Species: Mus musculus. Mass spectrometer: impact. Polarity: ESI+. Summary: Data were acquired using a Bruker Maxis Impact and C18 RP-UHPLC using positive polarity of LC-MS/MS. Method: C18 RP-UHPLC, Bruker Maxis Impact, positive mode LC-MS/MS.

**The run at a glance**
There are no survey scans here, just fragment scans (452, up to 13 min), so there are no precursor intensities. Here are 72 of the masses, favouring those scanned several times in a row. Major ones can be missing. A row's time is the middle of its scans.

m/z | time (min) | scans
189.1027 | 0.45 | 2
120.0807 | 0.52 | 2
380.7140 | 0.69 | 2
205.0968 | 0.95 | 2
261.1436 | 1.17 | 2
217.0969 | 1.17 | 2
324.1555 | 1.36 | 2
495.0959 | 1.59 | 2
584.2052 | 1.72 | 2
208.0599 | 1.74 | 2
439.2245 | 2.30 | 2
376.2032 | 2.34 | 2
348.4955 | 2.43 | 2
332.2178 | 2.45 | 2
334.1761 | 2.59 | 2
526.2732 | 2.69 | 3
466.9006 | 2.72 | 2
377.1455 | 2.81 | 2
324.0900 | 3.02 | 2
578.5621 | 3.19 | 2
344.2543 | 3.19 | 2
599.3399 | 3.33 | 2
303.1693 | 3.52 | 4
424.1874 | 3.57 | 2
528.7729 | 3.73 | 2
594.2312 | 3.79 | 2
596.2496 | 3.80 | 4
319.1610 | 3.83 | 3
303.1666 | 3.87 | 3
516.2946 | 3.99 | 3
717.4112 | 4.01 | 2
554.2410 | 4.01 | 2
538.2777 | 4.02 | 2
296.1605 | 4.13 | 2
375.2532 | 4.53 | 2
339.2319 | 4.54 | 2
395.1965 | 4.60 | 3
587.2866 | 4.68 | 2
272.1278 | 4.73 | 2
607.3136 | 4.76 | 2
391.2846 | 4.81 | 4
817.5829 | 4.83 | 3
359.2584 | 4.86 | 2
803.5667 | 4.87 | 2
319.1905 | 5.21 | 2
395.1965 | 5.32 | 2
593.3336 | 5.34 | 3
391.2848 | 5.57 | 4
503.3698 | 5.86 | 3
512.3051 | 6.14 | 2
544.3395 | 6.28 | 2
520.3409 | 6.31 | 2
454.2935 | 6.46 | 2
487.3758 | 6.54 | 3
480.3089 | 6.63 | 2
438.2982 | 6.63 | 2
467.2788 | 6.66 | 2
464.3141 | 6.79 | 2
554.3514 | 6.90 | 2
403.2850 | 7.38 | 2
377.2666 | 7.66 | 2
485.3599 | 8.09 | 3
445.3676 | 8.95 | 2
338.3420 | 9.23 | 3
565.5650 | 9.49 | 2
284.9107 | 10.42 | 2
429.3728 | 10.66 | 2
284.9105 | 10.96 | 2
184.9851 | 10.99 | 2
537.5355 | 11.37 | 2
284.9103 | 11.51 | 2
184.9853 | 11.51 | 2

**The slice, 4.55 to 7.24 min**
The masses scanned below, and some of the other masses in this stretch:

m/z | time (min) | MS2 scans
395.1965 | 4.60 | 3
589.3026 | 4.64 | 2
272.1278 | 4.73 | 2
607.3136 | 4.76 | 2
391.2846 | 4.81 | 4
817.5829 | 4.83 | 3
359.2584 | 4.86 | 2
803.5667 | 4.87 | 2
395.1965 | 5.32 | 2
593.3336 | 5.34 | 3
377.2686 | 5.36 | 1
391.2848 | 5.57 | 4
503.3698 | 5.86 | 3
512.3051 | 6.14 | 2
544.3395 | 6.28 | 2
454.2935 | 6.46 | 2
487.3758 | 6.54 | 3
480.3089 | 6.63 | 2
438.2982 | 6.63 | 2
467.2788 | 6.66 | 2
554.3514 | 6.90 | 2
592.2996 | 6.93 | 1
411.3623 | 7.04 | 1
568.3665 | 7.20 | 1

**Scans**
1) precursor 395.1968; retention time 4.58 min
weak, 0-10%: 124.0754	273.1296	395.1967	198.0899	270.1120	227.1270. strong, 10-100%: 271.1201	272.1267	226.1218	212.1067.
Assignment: Best ion formula, uncertain: C23H27N2O4+. This scan alone may not settle the call.
Peak formulas, by exact mass: 395.1967 C23H27N2O4+ precursor; 272.1267 C16H18NO3+; 271.1201 C16H17NO3+•; 270.1120 C16H16NO3+; 226.1218 C15H16NO+; 212.1067 C14H14NO+; 124.0754 C7H10NO+

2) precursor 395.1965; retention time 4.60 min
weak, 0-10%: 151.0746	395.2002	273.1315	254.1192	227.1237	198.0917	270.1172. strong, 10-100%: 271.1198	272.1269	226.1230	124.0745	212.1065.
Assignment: Best ion formula, uncertain: C23H27N2O4+.
Peak formulas, by exact mass: 395.2002 C23H27N2O4+ precursor; 272.1269 C16H18NO3+; 271.1198 C16H17NO3+•; 226.1230 C15H16NO+; 212.1065 C14H14NO+; 198.0917 C13H12NO+; 151.0746 C9H11O2+

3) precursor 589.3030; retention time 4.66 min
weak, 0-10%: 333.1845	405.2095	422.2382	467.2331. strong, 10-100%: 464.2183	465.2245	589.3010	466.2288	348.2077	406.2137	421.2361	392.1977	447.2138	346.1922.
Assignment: Likely formula C33H40N4O6 ([M+H]+, ion C33H41N4O6+). Likely class: Tetrapyrroles and derivatives.
Peak formulas, by exact mass: 589.3010 C33H41N4O6+ precursor; 464.2183 C26H30N3O5+; 447.2138 C26H29N3O4+•; 333.1845 C23H25O2+
Possible structures for C33H40N4O6 [M+H]+ (probability): 0.13 CC=C1C(=CC2=NC(=Cc3[nH]c(CC4NC(=O)C(CC)=C4C)c(C)c3CCC(=O)O)C(CCC(=O)O)=C2C)NC(=O)C1C (in silico); 0.87 other

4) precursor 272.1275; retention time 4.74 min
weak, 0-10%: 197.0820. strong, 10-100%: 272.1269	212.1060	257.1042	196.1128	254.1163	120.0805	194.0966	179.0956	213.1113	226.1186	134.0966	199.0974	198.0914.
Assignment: Likely formula C16H17NO3 ([M+H]+, ion C16H18NO3+).
Peak formulas, by exact mass: 272.1269 C16H18NO3+ precursor; 257.1042 C15H15NO3+•; 254.1163 C16H16NO2+ loss of H2O; 212.1060 C14H14NO+ loss of C2H4O2; 198.0914 C13H12NO+ loss of C3H6O2; 194.0966 C14H12N+ loss of C2H6O3; 134.0966 C9H12N+; 120.0805 C8H10N+

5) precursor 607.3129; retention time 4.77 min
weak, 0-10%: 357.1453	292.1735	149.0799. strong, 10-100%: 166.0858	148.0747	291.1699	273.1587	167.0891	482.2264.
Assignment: Likely formula C33H42N4O7 ([M+H]+, ion C33H43N4O7+).
Peak formulas, by exact mass: 482.2264 C26H32N3O6+; 357.1453 C19H21N2O5+; 291.1699 C16H23N2O3+; 273.1587 C16H21N2O2+; 166.0858 C9H12NO2+; 148.0747 C9H10NO+

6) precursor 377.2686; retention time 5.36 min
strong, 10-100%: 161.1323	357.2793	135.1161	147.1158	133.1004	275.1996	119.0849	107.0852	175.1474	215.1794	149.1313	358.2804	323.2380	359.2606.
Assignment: Best ion formula, uncertain: C23H37O4+.
Peak formulas, by exact mass: 323.2380 C23H31O+ loss of 3 H2O; 275.1996 C18H27O2+; 215.1794 C16H23+; 175.1474 C13H19+; 161.1323 C12H17+; 149.1313 C11H17+; 147.1158 C11H15+; 135.1161 C10H15+; 133.1004 C10H13+; 119.0849 C9H11+; 107.0852 C8H11+

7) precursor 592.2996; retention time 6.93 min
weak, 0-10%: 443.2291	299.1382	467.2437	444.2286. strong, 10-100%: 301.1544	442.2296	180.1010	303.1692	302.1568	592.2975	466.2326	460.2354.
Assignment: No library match. Ranked ion formulas (unconfirmed): C31H43N3NaO7+ 0.22.

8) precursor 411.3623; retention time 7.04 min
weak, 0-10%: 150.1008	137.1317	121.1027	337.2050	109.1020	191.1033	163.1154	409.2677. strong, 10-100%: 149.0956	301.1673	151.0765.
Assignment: Best ion formula, uncertain: C29H47O+. Another ion of the same compound would help confirm this.
Peak formulas, by exact mass: 149.0956 C10H13O+; 137.1317 C10H17+; 109.1020 C8H13+

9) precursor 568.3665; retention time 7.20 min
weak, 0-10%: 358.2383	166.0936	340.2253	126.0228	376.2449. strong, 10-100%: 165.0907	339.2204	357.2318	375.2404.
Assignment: Likely formula C31H53NO6S ([M+H]+, ion C31H54NO6S+).
Peak formulas, by exact mass: 375.2404 C22H33NO4+•; 358.2383 C22H32NO3+; 339.2204 C16H35O5S+; 165.0907 C10H13O2+
Possible structures for C31H53NO6S [M+H]+ (probability): 0.11 Cc1c(C)c2c(c(C)c1O)CCC(C)(CCCC(C)CCCC(C)CCCC(C)C(=O)NCCS(=O)(=O)O)O2 (in silico); 0.89 other

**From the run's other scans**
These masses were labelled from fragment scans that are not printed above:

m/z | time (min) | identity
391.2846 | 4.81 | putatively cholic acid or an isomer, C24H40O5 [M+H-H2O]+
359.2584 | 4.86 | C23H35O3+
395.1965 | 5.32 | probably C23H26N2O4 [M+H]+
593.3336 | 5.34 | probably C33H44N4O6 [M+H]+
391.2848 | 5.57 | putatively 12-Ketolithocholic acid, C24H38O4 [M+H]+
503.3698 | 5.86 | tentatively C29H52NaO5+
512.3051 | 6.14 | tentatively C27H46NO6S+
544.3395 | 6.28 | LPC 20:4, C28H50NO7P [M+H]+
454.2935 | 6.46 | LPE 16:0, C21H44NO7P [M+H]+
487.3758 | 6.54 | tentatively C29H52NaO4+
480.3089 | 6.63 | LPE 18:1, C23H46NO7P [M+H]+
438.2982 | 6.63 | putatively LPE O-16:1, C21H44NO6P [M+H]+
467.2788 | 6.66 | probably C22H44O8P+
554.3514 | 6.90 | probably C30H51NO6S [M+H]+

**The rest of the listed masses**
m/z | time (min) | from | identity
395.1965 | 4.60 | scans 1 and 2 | tentatively C23H27N2O4+
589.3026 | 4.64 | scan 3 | probably C33H40N4O6 [M+H]+
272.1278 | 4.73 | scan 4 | probably C16H17NO3 [M+H]+
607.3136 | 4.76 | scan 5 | probably C33H42N4O7 [M+H]+
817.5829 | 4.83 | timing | probably [2M+H]+ of the molecule that gives 391.2846 (putatively cholic acid or an isomer)
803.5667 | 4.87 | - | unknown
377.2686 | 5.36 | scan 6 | tentatively C23H37O4+
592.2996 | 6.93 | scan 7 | unknown
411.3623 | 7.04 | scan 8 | tentatively C29H47O+
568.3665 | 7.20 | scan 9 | probably C31H53NO6S [M+H]+

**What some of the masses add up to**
- At 4.81 min, 2 masses probably come from one molecule, putatively cholic acid or an isomer (C24H40O5): 391.2846 [M+H-H2O]+ and 817.5829 [2M+H]+.